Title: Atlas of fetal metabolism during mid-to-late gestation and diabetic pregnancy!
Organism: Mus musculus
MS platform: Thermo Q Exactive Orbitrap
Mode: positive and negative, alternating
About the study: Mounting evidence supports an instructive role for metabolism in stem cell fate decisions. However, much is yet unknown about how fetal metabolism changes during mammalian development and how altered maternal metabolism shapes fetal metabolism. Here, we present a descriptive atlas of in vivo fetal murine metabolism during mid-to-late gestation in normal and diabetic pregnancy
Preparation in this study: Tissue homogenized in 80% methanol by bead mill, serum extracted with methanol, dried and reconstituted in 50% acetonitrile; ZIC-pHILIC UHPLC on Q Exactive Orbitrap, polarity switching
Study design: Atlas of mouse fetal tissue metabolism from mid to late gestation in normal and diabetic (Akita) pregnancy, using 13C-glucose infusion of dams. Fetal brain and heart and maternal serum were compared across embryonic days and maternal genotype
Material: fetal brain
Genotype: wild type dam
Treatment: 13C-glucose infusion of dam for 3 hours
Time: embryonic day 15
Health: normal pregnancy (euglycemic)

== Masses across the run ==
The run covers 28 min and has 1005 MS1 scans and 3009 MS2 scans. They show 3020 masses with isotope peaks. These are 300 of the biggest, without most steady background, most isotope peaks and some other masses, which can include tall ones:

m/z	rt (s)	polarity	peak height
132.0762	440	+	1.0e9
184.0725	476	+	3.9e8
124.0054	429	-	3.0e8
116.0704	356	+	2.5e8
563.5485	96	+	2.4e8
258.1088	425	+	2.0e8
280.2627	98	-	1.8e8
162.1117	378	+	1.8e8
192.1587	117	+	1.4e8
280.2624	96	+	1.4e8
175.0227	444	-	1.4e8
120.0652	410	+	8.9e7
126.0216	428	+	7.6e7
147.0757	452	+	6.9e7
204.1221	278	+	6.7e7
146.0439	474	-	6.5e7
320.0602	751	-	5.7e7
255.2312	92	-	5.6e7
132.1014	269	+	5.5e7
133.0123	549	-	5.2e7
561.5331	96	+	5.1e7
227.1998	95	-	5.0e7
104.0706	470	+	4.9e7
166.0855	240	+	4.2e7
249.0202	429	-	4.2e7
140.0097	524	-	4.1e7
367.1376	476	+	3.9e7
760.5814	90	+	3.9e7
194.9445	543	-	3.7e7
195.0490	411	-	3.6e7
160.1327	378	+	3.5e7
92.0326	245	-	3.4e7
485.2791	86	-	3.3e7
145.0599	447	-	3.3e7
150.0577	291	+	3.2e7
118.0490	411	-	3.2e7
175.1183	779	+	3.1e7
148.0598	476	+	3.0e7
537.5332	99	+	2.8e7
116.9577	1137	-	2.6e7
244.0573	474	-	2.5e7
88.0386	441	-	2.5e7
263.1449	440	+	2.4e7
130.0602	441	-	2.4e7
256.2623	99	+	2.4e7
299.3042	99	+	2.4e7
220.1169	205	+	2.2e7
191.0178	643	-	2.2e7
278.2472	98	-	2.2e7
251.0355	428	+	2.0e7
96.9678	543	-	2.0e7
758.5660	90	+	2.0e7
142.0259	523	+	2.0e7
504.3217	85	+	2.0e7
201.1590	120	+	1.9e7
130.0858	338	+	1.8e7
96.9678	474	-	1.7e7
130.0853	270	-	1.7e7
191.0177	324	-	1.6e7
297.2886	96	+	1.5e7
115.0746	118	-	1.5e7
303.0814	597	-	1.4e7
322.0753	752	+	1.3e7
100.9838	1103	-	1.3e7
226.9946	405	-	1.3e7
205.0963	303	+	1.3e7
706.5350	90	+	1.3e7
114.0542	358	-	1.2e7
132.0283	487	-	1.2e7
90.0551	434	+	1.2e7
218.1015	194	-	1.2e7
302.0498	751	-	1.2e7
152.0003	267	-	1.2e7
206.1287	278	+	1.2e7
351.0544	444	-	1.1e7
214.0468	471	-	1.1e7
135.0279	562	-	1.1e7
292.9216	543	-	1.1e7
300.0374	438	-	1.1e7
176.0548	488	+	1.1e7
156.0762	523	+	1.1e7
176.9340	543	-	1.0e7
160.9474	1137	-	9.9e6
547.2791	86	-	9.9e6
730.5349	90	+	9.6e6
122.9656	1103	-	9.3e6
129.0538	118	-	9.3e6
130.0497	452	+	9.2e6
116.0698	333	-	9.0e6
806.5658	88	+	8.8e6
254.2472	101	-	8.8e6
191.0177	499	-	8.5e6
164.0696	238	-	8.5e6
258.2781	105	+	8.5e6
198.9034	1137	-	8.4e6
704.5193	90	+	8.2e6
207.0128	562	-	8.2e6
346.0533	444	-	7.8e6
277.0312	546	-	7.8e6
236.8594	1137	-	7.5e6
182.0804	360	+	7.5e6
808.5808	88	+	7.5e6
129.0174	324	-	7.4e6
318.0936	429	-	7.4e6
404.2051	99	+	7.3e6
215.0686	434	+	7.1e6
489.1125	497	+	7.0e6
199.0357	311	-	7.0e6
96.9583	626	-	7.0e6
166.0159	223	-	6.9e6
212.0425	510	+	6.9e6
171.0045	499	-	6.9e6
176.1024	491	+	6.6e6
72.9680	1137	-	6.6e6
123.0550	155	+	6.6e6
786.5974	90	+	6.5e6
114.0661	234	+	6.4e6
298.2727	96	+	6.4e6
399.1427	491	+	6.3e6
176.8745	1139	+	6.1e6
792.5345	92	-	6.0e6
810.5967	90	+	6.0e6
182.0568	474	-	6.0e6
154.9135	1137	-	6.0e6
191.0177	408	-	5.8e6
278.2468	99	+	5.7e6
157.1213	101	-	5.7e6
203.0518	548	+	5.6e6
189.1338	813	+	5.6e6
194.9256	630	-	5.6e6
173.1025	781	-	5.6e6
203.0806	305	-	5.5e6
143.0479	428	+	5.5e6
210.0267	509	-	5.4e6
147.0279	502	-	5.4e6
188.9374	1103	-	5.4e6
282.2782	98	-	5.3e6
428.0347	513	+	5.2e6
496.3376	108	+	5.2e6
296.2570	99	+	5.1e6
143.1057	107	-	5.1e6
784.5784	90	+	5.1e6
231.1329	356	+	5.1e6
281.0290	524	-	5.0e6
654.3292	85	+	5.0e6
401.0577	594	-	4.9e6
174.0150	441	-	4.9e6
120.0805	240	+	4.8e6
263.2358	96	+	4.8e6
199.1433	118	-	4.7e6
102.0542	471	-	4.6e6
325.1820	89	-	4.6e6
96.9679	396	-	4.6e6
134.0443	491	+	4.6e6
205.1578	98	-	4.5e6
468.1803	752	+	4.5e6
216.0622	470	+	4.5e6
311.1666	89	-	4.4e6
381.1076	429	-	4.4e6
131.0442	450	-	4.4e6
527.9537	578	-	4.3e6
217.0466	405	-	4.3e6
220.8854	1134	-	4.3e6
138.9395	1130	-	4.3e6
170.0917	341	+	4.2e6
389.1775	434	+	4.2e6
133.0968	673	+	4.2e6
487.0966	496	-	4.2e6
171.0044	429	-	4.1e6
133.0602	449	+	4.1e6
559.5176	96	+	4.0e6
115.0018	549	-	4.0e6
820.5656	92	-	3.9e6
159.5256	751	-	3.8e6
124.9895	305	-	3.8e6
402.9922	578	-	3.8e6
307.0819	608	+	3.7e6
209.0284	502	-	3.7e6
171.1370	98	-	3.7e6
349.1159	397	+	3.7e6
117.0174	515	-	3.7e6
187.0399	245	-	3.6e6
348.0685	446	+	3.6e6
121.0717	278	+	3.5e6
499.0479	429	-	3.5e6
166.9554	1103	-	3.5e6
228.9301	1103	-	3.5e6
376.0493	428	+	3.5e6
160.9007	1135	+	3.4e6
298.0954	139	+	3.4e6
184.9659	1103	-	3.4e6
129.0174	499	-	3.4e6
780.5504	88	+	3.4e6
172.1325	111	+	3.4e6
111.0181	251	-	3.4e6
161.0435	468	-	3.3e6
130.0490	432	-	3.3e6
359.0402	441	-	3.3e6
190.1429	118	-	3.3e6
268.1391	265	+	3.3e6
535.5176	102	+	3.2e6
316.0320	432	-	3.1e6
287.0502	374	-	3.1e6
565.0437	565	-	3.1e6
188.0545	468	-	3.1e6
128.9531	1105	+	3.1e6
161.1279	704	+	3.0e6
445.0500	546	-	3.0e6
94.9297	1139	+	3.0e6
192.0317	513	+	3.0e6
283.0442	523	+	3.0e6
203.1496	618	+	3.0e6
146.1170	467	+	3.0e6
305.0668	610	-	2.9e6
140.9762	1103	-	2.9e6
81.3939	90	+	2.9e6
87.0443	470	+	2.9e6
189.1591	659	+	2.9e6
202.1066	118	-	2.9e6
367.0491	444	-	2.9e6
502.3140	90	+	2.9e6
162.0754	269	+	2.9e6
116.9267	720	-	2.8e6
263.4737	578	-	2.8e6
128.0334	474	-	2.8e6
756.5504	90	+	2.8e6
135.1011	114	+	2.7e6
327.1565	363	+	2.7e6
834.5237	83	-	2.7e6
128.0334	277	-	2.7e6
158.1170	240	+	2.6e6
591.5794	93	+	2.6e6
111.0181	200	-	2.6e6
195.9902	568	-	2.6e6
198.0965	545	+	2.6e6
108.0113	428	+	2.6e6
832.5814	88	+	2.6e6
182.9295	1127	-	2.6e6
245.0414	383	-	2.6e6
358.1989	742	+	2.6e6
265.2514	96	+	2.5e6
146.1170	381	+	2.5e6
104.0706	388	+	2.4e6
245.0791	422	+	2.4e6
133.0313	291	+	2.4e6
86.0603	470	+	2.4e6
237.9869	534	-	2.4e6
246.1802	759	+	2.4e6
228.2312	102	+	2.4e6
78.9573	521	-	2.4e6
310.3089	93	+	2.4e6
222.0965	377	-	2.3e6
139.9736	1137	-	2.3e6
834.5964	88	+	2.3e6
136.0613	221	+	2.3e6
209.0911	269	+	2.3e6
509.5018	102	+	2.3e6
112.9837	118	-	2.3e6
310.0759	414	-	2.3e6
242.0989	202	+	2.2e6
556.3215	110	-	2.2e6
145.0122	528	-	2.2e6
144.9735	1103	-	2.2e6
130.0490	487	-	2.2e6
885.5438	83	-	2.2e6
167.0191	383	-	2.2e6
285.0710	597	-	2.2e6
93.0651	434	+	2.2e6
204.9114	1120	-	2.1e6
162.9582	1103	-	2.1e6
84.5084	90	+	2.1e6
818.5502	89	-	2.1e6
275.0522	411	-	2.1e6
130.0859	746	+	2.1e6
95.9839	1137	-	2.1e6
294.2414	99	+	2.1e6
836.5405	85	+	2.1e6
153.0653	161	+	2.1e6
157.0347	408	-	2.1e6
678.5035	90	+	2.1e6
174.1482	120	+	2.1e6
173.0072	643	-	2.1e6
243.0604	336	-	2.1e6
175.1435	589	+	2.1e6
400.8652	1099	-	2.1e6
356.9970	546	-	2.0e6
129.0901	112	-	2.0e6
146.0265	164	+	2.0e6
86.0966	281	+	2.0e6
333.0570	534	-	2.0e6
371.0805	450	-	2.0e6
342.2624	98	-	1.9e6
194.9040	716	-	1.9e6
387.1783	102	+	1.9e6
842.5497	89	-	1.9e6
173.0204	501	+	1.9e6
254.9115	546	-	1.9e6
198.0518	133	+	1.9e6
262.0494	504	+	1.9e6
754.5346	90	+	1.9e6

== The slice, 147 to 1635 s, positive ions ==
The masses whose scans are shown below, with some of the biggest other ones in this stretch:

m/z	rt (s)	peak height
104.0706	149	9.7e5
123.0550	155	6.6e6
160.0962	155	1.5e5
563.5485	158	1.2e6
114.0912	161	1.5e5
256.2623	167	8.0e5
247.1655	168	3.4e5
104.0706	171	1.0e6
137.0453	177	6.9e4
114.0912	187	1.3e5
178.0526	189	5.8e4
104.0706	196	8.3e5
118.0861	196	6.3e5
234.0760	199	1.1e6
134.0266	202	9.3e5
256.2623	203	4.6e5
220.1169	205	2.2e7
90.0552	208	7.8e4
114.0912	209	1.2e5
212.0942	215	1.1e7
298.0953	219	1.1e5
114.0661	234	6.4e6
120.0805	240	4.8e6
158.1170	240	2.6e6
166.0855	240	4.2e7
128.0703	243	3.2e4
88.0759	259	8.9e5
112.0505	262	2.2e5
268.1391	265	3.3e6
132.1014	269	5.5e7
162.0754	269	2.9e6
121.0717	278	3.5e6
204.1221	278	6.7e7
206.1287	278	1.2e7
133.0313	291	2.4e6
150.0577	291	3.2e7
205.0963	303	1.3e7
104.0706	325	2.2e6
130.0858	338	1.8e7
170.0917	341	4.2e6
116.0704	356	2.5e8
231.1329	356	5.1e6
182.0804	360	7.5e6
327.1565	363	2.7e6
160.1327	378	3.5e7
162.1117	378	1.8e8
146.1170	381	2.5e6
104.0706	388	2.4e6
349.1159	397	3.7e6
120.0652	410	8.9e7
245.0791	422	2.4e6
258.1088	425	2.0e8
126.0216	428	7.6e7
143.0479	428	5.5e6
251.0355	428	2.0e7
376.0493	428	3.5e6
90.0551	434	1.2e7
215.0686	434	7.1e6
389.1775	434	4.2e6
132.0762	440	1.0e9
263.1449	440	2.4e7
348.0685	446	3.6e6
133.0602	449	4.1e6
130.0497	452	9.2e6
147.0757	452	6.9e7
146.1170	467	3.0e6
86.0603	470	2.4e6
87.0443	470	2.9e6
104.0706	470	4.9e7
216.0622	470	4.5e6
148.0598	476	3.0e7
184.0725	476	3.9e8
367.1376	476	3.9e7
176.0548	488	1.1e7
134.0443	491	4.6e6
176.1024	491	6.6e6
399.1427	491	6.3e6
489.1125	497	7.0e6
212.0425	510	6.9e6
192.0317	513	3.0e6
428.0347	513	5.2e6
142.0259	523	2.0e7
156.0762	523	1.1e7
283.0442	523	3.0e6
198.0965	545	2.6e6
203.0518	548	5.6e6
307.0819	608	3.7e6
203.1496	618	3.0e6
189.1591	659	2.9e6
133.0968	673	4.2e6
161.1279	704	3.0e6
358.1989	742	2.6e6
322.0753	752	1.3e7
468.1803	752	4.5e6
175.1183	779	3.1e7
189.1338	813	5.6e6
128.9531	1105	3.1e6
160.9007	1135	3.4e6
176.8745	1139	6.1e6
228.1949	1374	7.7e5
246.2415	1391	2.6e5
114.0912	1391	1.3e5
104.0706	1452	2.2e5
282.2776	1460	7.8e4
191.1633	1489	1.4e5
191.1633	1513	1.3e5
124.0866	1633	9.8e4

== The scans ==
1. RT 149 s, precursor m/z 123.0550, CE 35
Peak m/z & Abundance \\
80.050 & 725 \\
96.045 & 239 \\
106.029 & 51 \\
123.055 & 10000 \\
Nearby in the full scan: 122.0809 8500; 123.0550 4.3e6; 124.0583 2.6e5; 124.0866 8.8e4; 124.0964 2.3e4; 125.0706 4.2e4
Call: [M+H]+ of C6H6N2O, probably Nicotinamide, NC(=O)c1cccnc1. Class: Pyridines and derivatives.
Structure candidates for C6H6N2O [M+H]+, most likely first: Nicotinamide, NC(=O)c1cccnc1 0.88; not listed 0.12
Peaks: 80.050 C5H6N+ (loss of HNCO); 96.045 C5H6NO+ (loss of HCN); 106.029 C6H4NO+ (loss of NH3); 123.055 C6H7N2O+ precursor

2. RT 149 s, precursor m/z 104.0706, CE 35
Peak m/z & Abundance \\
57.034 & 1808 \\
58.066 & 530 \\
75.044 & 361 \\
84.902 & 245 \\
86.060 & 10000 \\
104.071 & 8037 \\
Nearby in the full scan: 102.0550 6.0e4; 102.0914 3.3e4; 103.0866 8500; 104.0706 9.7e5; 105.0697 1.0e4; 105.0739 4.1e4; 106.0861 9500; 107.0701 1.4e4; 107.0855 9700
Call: [M+H]+ of C4H9NO2; a weak lead is 3-aminoisobutanoic acid, CC(CN)C(=O)O or something close to it.
Structure candidates for C4H9NO2 [M+H]+, most likely first: 3-aminoisobutanoic acid, CC(CN)C(=O)O 0.40; not listed 0.60
Peaks: 57.034 C3H5O+ (loss of CH5NO); 58.066 C3H8N+ (loss of CH2O2); 86.060 C4H8NO+ (loss of H2O); 104.071 C4H10NO2+ precursor

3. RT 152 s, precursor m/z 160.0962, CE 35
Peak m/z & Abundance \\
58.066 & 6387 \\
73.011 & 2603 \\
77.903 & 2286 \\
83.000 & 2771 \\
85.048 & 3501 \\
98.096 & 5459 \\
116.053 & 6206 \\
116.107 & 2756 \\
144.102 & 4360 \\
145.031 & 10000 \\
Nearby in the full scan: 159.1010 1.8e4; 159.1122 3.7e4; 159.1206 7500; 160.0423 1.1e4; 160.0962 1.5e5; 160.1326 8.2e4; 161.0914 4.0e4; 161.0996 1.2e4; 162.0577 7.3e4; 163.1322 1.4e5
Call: Tentative composition C7H14NO3+. Much of the strong signal is not assigned to this ion.

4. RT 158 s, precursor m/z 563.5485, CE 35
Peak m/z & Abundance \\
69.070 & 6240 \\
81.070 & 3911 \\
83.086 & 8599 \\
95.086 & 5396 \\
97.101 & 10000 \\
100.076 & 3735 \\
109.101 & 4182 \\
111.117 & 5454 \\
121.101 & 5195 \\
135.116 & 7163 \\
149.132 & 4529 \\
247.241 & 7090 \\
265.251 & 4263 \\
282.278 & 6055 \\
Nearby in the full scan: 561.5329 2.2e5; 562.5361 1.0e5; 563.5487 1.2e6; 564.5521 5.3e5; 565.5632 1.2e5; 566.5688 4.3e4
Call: The ion is C36H71N2O2+. This scan alone may not settle the call.
Peaks: 69.070 C5H9+; 81.070 C6H9+; 83.086 C6H11+; 95.086 C7H11+; 97.101 C7H13+; 100.076 C5H10NO+; 109.101 C8H13+; 111.117 C8H15+; 121.101 C9H13+; 135.116 C10H15+; 149.132 C11H17+; 247.241 C18H31+; 265.251 C18H33O+; 282.278 C18H36NO+

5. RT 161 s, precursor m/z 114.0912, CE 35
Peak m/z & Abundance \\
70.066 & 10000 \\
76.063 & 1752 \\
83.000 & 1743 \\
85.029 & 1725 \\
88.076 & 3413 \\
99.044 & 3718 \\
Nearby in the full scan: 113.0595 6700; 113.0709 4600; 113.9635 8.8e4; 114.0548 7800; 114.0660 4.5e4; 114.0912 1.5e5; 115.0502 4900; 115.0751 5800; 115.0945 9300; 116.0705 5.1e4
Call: The ion is C6H12NO+. This scan alone may not settle the call.
Structure candidates for C6H11NO [M+H]+, most likely first: 2,4,5-trimethyl-2,5-dihydro-1,3-oxazole, CC1=NC(C)OC1C 0.21; not listed 0.79
Peaks: 70.066 C4H8N+ (loss of C2H4O); 88.076 C4H10NO+ (loss of C2H2)

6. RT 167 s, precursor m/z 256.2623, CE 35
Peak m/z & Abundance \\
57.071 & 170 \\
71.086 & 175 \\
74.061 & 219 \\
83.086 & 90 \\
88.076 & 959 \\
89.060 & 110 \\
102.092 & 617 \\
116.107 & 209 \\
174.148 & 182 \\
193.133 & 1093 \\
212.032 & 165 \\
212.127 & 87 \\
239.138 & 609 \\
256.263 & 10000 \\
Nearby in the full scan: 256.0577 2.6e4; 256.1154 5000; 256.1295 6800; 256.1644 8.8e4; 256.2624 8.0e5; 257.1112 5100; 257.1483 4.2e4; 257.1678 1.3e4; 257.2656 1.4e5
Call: Likely Palmitamide, CCCCCCCCCCCCCCCC(N)=O or a close isomer (C16H33NO, [M+H]+). Class: Fatty Acyls.
Peaks: 57.071 C4H9+; 71.086 C5H11+; 74.061 C3H8NO+; 83.086 C6H11+; 88.076 C4H10NO+; 102.092 C5H12NO+; 116.107 C6H14NO+; 256.263 C16H34NO+ precursor

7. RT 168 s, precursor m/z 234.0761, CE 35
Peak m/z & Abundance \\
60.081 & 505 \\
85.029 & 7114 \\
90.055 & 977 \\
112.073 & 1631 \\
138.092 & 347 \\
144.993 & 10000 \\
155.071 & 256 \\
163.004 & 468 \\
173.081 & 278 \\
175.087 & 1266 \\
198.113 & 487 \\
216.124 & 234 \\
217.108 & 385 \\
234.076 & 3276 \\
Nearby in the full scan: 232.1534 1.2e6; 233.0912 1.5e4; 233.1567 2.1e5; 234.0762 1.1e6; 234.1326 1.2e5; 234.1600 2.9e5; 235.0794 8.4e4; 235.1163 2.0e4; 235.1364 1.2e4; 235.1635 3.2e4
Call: Tentatively C[N+](C)(CCO)CCCS(=O)(=O)[O-] (C7H17NO4S, [M+Na]+). Class: Organic sulfonic acids and derivatives.
Structure candidates for C7H17NO4S [M+Na]+, most likely first: C[N+](C)(CCO)CCCS(=O)(=O)[O-] 0.56; not listed 0.44
Peaks: 60.081 C3H10N+; 85.029 C4H5O2+; 90.055 C3H8NO2+; 112.073 C4H11NNaO+; 144.993 C3H6NaO3S+ (loss of C4H11NO); 163.004 C3H8NaO4S+ (loss of C4H9N); 234.076 C7H17NNaO4S+ precursor

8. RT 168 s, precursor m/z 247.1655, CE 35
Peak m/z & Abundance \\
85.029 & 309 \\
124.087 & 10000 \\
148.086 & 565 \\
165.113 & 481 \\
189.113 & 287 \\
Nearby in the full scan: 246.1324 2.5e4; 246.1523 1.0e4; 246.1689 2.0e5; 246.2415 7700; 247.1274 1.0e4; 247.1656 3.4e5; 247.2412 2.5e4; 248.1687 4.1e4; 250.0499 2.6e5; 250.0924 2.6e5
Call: Tentative composition C12H19N6+.
Peaks: 124.087 C6H10N3+; 148.086 C8H10N3+ (loss of C4H9N3); 165.113 C8H13N4+ (loss of C4H6N2)

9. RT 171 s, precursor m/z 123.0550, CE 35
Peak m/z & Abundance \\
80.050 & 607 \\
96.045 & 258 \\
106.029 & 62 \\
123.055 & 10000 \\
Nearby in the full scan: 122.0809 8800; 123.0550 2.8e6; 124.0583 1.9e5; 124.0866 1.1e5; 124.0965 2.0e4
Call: [M+H]+ of C6H6N2O, probably Nicotinamide, NC(=O)c1cccnc1. Class: Pyridines and derivatives.
Structure candidates for C6H6N2O [M+H]+, most likely first: Nicotinamide, NC(=O)c1cccnc1 0.88; not listed 0.12
Peaks: 80.050 C5H6N+ (loss of HNCO); 96.045 C5H6NO+ (loss of HCN); 106.029 C6H4NO+ (loss of NH3); 123.055 C6H7N2O+ precursor

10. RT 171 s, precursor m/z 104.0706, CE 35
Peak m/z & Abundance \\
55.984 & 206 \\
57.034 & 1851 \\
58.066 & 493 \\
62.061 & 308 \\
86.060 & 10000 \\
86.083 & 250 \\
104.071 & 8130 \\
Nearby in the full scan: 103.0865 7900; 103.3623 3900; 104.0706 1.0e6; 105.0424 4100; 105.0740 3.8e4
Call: [M+H]+ of C4H9NO2; a weak lead is 3-aminoisobutanoic acid, CC(CN)C(=O)O or something close to it.
Structure candidates for C4H9NO2 [M+H]+, most likely first: 3-aminoisobutanoic acid, CC(CN)C(=O)O 0.40; not listed 0.60
Peaks: 57.034 C3H5O+ (loss of CH5NO); 58.066 C3H8N+ (loss of CH2O2); 86.060 C4H8NO+ (loss of H2O); 104.071 C4H10NO2+ precursor

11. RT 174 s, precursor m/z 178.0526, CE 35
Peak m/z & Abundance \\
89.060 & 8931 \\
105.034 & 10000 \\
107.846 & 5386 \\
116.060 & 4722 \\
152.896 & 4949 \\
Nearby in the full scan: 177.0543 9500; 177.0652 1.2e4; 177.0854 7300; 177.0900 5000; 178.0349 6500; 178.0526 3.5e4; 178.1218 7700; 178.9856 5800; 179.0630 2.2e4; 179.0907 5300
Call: Tentative composition C6H12NO3S+. This scan alone may not settle the call. Much of the strong signal is not assigned to this ion.

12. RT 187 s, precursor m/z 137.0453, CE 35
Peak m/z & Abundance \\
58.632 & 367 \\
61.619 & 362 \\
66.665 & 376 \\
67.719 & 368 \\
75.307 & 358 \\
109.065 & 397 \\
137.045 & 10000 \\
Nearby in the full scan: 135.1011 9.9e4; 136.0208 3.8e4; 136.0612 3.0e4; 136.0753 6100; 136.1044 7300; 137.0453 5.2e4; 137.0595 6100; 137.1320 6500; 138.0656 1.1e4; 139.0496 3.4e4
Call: The ion is C5H5N4O+. This scan alone may not settle the call.

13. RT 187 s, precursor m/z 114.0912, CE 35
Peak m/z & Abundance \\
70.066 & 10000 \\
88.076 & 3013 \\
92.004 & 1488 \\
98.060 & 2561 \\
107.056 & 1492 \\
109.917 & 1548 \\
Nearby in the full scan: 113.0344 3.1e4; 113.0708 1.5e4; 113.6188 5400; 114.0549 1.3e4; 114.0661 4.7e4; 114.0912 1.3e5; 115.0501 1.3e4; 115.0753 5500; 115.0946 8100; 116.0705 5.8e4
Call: Ion C6H12NO+, likely [M+H]+ of C6H11NO; structure open.
Structure candidates for C6H11NO [M+H]+, most likely first: 2,4,5-trimethyl-2,5-dihydro-1,3-oxazole, CC1=NC(C)OC1C 0.22; not listed 0.78
Peaks: 70.066 C4H8N+ (loss of C2H4O); 88.076 C4H10NO+ (loss of C2H2); 98.060 C5H8NO+ (loss of CH4)

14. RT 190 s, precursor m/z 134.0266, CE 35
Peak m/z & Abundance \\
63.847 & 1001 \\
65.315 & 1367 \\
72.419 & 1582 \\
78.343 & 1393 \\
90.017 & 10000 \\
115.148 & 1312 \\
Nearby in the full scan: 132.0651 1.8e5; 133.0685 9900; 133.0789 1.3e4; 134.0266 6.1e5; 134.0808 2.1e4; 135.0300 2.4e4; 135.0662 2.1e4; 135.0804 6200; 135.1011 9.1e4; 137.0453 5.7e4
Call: Tentative composition C4H8NO2S+. This scan alone may not settle the call. Much of the strong signal is not assigned to this ion.

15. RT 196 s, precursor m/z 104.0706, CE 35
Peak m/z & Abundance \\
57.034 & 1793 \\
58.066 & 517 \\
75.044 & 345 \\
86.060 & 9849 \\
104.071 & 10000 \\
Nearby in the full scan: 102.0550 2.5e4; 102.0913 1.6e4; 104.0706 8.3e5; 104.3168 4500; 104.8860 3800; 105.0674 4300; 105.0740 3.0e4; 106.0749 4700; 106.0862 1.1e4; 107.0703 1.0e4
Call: [M+H]+ of C4H9NO2; a weak lead is 3-aminoisobutanoic acid, CC(CN)C(=O)O or something close to it.
Structure candidates for C4H9NO2 [M+H]+, most likely first: 3-aminoisobutanoic acid, CC(CN)C(=O)O 0.40; not listed 0.60
Peaks: 57.034 C3H5O+ (loss of CH5NO); 58.066 C3H8N+ (loss of CH2O2); 86.060 C4H8NO+ (loss of H2O); 104.071 C4H10NO2+ precursor

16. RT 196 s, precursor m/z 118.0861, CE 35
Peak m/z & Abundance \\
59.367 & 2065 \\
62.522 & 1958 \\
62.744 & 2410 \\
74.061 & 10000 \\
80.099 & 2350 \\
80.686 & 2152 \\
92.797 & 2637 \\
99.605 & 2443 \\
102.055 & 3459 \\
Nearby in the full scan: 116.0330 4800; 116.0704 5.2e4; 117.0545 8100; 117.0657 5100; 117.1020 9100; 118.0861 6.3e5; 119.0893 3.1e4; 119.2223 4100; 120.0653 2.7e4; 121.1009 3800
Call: The ion is C5H12NO2+. Much of the strong signal is not assigned to this ion.

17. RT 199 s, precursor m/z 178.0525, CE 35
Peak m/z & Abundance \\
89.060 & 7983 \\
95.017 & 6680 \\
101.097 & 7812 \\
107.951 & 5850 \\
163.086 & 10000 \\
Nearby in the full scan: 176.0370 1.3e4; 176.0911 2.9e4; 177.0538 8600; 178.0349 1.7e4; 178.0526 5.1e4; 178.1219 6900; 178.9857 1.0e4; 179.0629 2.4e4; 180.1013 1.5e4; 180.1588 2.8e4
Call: Tentative composition C6H12NO3S+. This scan alone may not settle the call. Much of the strong signal is not assigned to this ion.

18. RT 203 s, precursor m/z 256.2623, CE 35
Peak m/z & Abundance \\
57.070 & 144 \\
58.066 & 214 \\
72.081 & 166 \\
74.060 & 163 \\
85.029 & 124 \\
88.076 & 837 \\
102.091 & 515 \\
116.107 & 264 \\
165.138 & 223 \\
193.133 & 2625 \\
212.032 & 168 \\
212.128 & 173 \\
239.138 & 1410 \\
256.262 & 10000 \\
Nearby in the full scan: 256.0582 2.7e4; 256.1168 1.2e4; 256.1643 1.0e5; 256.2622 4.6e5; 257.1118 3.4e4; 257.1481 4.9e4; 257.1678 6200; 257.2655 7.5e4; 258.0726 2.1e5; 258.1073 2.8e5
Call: Likely Palmitamide, CCCCCCCCCCCCCCCC(N)=O or a close isomer (C16H33NO, [M+H]+).

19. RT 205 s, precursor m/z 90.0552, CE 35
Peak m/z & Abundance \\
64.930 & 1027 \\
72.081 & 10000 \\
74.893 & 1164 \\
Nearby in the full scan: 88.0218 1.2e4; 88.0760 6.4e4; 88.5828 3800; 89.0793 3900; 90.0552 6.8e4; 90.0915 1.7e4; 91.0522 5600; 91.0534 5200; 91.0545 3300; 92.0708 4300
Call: The ion is C3H8NO2+. This scan alone may not settle the call. Much of the strong signal is not assigned to this ion.

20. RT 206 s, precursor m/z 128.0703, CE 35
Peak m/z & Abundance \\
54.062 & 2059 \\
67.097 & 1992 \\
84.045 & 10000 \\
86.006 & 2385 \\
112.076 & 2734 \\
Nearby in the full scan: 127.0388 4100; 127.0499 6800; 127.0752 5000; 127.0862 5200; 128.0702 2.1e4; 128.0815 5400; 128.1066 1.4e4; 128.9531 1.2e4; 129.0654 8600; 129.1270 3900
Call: Ion C6H10NO2+, likely [M+H]+ of C6H9NO2; structure open.
Peaks: 84.045 C4H6NO+ (loss of C2H4O)

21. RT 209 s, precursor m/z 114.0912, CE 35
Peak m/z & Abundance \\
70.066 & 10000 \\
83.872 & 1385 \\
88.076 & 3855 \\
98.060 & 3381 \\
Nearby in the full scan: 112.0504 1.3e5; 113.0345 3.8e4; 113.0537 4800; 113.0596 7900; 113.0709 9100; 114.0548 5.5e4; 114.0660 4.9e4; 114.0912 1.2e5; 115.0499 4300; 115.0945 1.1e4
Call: Ion C6H12NO+, likely [M+H]+ of C6H11NO; structure open.
Structure candidates for C6H11NO [M+H]+, most likely first: 2,4,5-trimethyl-2,5-dihydro-1,3-oxazole, CC1=NC(C)OC1C 0.26; not listed 0.74
Peaks: 70.066 C4H8N+ (loss of C2H4O); 88.076 C4H10NO+ (loss of C2H2); 98.060 C5H8NO+ (loss of CH4)

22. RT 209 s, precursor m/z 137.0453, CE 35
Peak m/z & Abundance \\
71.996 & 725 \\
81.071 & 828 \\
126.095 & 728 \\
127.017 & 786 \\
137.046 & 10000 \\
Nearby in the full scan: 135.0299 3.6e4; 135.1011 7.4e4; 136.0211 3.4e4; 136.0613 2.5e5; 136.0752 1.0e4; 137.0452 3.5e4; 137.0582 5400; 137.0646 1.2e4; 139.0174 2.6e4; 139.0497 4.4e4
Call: Tentative composition C5H5N4O+.

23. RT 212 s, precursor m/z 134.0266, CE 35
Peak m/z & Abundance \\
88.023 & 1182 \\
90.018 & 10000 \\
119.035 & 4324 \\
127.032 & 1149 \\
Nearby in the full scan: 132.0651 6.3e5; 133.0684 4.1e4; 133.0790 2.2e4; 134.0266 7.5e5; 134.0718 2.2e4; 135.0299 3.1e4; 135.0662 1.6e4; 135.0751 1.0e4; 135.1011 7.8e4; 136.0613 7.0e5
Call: Tentative composition C4H8NO2S+. Much of the strong signal is not assigned to this ion.

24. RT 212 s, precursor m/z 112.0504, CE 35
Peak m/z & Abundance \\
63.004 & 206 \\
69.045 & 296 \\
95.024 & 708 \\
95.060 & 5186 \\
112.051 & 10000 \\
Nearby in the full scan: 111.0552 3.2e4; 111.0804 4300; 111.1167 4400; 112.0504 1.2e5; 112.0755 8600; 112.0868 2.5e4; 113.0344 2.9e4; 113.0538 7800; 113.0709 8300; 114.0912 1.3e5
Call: The ion is C4H6N3O+.

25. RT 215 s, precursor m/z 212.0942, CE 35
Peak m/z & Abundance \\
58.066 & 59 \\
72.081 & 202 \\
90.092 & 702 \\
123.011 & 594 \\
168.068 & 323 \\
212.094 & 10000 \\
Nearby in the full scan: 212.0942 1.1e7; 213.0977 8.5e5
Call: The ion is C7H18NO4S+. Class: Organic sulfonic acids and derivatives.
Peaks: 58.066 C3H8N+; 72.081 C4H10N+; 90.092 C4H12NO+; 123.011 C3H7O3S+ (loss of C4H11NO); 168.068 C5H14NO3S+ (loss of C2H4O); 212.094 C7H18NO4S+ precursor

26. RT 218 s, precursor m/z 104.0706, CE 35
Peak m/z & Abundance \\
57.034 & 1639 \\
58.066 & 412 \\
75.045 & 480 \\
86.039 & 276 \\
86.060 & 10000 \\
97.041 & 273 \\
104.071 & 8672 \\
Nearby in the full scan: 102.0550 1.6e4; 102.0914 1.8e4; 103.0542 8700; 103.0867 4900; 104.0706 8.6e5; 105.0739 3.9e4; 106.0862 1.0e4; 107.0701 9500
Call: [M+H]+ of C4H9NO2; a weak lead is 3-aminoisobutanoic acid, CC(CN)C(=O)O or something close to it.
Structure candidates for C4H9NO2 [M+H]+, most likely first: 3-aminoisobutanoic acid, CC(CN)C(=O)O 0.40; not listed 0.60
Peaks: 57.034 C3H5O+ (loss of CH5NO); 58.066 C3H8N+ (loss of CH2O2); 75.045 C3H7O2+ (loss of CH3N); 86.060 C4H8NO+ (loss of H2O); 104.071 C4H10NO2+ precursor

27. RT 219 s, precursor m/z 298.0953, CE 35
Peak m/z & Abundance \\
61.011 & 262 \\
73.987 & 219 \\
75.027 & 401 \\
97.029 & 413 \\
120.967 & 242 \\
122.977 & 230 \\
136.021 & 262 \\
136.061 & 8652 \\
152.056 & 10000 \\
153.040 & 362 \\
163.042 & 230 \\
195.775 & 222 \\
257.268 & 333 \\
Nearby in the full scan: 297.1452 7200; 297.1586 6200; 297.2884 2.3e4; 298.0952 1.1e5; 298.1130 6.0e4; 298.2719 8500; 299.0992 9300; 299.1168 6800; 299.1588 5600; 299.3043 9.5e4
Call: The ion is C11H16N5O3S+. This scan alone may not settle the call.
Structure candidates for C11H15N5O3S [M+H]+, most likely first: 5'-methylthioadenosine, CSCC1OC(n2cnc3c(N)ncnc32)C(O)C1O 0.24; CSC1C(O)C(CO)OC1n1cnc2c(N)ncnc21 0.05; not listed 0.71
Peaks: 75.027 C3H7S+; 97.029 C5H5O2+; 136.061 C5H6N5+; 152.056 C5H6N5O+

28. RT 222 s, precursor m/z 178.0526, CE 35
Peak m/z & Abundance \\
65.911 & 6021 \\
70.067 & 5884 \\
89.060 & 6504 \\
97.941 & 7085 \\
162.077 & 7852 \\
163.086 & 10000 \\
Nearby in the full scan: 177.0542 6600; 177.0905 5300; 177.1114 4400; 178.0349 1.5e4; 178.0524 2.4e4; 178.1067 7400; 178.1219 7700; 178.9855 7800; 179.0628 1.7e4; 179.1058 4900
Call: The ion is C6H12NO3S+. This scan alone may not settle the call. Much of the strong signal is not assigned to this ion. The spectrum may be mixed.

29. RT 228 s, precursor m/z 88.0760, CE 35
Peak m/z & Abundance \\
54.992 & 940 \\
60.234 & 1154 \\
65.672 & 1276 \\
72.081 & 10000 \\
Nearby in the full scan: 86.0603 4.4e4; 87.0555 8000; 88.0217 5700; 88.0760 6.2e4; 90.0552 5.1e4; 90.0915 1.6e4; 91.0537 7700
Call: The ion is C4H10NO+. This scan alone may not settle the call.

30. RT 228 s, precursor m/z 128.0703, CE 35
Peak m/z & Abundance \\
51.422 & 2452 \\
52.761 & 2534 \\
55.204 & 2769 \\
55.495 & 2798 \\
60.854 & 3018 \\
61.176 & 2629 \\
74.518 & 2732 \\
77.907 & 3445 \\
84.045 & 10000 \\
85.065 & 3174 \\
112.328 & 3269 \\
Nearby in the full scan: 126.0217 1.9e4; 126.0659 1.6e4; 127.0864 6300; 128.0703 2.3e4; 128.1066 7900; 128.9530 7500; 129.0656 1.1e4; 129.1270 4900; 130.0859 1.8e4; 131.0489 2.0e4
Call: The ion is C6H10NO2+. May be an in-source fragment. Much of the strong signal is not assigned to this ion.

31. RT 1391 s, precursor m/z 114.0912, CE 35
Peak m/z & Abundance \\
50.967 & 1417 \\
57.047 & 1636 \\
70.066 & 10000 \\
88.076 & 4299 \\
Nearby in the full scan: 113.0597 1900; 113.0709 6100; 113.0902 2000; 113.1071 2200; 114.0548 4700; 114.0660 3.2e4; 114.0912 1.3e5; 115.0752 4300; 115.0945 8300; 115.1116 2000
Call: The ion is C6H12NO+.
Structure candidates for C6H11NO [M+H]+, most likely first: 2,4,5-trimethyl-2,5-dihydro-1,3-oxazole, CC1=NC(C)OC1C 0.16; not listed 0.84
Peaks: 70.066 C4H8N+ (loss of C2H4O); 88.076 C4H10NO+ (loss of C2H2)

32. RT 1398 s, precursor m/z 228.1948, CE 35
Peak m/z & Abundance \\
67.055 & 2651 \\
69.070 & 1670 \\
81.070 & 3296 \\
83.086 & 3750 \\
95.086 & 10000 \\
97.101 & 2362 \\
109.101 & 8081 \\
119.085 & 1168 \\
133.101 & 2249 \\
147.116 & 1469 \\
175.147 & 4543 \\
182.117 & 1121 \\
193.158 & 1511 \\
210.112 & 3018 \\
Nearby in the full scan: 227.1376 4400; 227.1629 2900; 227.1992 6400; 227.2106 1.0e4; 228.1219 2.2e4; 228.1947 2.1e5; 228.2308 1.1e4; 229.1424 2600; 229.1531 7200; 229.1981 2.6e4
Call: The ion is C13H26NO2+.
Peaks: 67.055 C5H7+; 69.070 C5H9+; 81.070 C6H9+; 83.086 C6H11+; 95.086 C7H11+; 97.101 C7H13+; 109.101 C8H13+; 119.085 C9H11+; 133.101 C10H13+; 147.116 C11H15+; 175.147 C13H19+ (loss of 2 H2O + NH3); 193.158 C13H21O+ (loss of H2O + NH3)

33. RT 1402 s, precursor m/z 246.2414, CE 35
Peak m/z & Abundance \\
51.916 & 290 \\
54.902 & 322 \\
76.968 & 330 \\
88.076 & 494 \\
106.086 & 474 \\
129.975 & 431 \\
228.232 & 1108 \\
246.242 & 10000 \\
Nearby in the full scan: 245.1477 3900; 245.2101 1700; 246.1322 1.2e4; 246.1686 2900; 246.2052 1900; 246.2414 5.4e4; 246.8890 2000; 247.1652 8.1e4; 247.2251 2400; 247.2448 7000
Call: The ion is C14H32NO2+. Class: Fatty Acyls.
Peaks: 228.232 C14H30NO+ (loss of H2O); 246.242 C14H32NO2+ precursor

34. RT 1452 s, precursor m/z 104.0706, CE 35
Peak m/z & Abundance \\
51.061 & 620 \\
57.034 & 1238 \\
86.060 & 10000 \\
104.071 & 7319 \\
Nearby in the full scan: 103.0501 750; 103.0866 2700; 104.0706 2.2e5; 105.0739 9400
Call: The ion is C4H10NO2+.
Peaks: 57.034 C3H5O+ (loss of CH5NO); 86.060 C4H8NO+ (loss of H2O); 104.071 C4H10NO2+ precursor

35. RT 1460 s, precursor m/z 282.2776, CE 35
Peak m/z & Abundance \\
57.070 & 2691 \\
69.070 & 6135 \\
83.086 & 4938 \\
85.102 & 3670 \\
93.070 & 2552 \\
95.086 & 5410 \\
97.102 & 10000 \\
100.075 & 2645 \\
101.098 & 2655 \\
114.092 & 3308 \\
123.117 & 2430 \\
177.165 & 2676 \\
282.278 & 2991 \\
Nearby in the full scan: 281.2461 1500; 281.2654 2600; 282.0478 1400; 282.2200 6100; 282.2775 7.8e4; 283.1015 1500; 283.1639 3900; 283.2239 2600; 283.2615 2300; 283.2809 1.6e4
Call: The ion is C18H36NO+. Class: Fatty Acyls.
Peaks: 57.070 C4H9+; 69.070 C5H9+; 83.086 C6H11+; 85.102 C6H13+; 93.070 C7H9+; 95.086 C7H11+; 97.102 C7H13+; 100.075 C5H10NO+; 114.092 C6H12NO+; 123.117 C9H15+; 282.278 C18H36NO+ precursor

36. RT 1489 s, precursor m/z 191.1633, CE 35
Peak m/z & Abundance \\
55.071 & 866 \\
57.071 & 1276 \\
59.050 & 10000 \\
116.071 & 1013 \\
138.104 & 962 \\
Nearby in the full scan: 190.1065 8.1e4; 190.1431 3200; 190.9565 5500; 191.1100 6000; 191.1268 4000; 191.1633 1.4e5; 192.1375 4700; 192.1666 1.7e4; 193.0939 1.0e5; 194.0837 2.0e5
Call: The ion is C10H23O3+.
Peaks: 57.071 C4H9+; 59.050 C3H7O+

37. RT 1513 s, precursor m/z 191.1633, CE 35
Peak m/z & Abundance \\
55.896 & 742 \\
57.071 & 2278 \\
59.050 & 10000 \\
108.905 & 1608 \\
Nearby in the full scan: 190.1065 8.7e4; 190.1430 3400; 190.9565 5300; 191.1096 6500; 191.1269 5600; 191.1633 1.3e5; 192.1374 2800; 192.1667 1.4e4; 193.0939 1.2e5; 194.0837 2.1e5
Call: Ion C10H23O3+, likely [M+H]+ of C10H22O3; structure open. Class: Organooxygen compounds.
Structure candidates for C10H22O3 [M+H]+, most likely first: 1-(1-butoxypropan-2-yloxy)propan-2-ol, CCCCOCC(C)OCC(C)O 0.19; 2-(2-butoxypropoxy)propan-1-ol, CCCCOC(C)COC(C)CO 0.03; not listed 0.78
Peaks: 57.071 C4H9+; 59.050 C3H7O+

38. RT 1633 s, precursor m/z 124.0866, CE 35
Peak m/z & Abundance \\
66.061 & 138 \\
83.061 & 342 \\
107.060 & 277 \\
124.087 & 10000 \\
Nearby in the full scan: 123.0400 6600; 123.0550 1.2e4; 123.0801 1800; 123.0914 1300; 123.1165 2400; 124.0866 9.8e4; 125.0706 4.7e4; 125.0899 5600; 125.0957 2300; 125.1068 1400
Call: The ion is C6H10N3+.
Peaks: 83.061 C4H7N2+ (loss of C2H3N); 107.060 C6H7N2+ (loss of NH3); 124.087 C6H10N3+ precursor

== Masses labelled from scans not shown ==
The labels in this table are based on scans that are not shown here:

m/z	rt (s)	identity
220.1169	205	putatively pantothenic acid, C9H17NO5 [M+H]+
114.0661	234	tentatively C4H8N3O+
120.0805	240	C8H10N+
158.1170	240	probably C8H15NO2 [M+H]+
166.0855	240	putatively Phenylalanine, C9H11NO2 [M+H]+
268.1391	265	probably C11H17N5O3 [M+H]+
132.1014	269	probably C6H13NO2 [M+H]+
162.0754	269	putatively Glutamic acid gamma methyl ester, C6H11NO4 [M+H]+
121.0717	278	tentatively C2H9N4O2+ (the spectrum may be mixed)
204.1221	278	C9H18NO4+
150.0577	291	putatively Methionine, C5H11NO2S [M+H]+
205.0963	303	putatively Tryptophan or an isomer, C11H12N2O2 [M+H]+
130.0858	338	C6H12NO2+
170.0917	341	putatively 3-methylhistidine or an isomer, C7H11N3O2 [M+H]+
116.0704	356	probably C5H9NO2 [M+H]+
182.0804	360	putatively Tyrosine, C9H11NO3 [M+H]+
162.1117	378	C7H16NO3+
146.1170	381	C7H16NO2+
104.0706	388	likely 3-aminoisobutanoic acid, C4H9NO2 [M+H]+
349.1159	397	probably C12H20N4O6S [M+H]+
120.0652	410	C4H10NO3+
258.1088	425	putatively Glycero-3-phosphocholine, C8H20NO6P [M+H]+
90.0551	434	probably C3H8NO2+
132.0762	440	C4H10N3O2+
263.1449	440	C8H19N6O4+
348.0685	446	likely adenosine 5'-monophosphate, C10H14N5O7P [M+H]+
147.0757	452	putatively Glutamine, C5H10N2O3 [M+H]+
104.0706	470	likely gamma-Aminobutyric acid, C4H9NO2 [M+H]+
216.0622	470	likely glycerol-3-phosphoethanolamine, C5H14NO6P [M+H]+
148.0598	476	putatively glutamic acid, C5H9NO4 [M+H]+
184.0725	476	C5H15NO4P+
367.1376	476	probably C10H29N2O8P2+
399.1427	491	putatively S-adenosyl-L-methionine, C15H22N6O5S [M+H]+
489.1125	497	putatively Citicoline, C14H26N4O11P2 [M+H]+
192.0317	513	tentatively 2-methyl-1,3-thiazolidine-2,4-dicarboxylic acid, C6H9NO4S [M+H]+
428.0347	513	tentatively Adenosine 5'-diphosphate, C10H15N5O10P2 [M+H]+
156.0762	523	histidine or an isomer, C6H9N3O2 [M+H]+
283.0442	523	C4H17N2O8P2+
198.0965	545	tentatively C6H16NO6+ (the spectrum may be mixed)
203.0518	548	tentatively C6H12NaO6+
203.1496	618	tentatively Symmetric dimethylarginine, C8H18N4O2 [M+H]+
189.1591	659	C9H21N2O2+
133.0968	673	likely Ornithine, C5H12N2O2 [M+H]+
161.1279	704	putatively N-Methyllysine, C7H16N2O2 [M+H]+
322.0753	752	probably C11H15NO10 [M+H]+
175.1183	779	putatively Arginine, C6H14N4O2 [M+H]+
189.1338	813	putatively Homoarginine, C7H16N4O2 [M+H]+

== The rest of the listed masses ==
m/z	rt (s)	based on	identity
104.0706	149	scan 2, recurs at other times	tentatively 3-aminoisobutanoic acid or an isomer, C4H9NO2 [M+H]+ (perhaps background, or a peak's tail)
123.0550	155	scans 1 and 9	likely Nicotinamide, C6H6N2O [M+H]+
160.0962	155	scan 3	tentatively C7H14NO3+ (the spectrum may be mixed)
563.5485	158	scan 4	probably C36H71N2O2+
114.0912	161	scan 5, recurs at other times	probably C6H12NO+ (perhaps background, or a peak's tail)
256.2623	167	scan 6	likely Palmitamide or an isomer, C16H33NO [M+H]+, usually a lab contaminant
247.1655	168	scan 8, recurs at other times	tentatively C12H19N6+ (perhaps background, or a peak's tail)
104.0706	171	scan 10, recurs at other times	tentatively 3-aminoisobutanoic acid or an isomer, C4H9NO2 [M+H]+ (perhaps background, or a peak's tail)
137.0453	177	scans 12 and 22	probably C5H5N4O+
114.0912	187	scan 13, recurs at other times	probably C6H11NO [M+H]+ (perhaps background, or a peak's tail)
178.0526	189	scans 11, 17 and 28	tentatively C6H12NO3S+ (the spectrum may be mixed)
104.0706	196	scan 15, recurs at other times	tentatively 3-aminoisobutanoic acid or an isomer, C4H9NO2 [M+H]+ (perhaps background, or a peak's tail)
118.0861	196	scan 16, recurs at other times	probably C5H12NO2+ (the spectrum may be mixed) (perhaps background, or a peak's tail)
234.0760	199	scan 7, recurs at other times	tentatively C[N+](C)(CCO)CCCS(=O)(=O)[O-], C7H17NO4S [M+Na]+, usually a lab contaminant (perhaps background, or a peak's tail)
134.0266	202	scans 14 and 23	tentatively C4H8NO2S+ (the spectrum may be mixed)
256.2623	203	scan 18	likely Palmitamide or an isomer, C16H33NO [M+H]+, usually a lab contaminant
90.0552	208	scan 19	probably C3H8NO2+ (the spectrum may be mixed)
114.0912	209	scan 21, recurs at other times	probably C6H11NO [M+H]+ (perhaps background, or a peak's tail)
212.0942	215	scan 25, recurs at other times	C7H18NO4S+ (perhaps background, or a peak's tail)
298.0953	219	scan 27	probably C11H16N5O3S+
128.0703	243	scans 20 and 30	probably C6H9NO2 [M+H]+
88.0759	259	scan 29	probably C4H10NO+
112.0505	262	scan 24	probably C4H6N3O+
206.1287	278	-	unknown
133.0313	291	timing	probably [M+H-NH3]+ of the molecule that gives 150.0577 (putatively Methionine)
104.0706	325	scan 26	tentatively 3-aminoisobutanoic acid or an isomer, C4H9NO2 [M+H]+
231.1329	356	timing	probably [2M+H]+ of the molecule that gives 116.0704 (C5H9NO2)
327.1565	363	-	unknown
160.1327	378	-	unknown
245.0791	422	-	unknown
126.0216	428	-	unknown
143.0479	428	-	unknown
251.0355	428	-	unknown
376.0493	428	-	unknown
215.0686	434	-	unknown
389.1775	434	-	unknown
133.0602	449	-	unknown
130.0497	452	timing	probably [M+H-NH3]+ of the molecule that gives 147.0757 (putatively Glutamine)
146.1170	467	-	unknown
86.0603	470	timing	probably [M+H-H2O]+ of the molecule that gives 104.0706 (likely gamma-Aminobutyric acid)
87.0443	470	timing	probably [M+H-NH3]+ of the molecule that gives 104.0706 (likely gamma-Aminobutyric acid)
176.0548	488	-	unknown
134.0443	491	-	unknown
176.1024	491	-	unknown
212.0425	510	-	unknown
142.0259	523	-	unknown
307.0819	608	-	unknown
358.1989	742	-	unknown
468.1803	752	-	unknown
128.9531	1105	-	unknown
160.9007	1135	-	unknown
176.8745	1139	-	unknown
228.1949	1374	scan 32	C13H26NO2+
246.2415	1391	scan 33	C14H32NO2+
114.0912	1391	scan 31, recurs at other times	C6H12NO+ (perhaps background, or a peak's tail)
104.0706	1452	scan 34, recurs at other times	C4H10NO2+ (perhaps background, or a peak's tail)
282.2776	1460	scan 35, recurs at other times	C18H36NO+ (perhaps background, or a peak's tail)
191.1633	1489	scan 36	C10H23O3+
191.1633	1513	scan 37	probably C10H22O3 [M+H]+
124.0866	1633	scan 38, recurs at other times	C6H10N3+ (perhaps background, or a peak's tail)

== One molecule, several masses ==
- At 291 s, 2 masses probably come from one molecule, putatively Methionine (C5H11NO2S): 150.0577 [M+H]+ and 133.0313 [M+H-NH3]+.
- At 356 s, 2 masses probably come from one molecule, C5H9NO2: 116.0704 [M+H]+ and 231.1329 [2M+H]+.
- At 452 s, 2 masses probably come from one molecule, putatively Glutamine (C5H10N2O3): 147.0757 [M+H]+ and 130.0497 [M+H-NH3]+.
- At 470 s, 3 masses probably come from one molecule, likely gamma-Aminobutyric acid (C4H9NO2): 104.0706 [M+H]+, 86.0603 [M+H-H2O]+ and 87.0443 [M+H-NH3]+.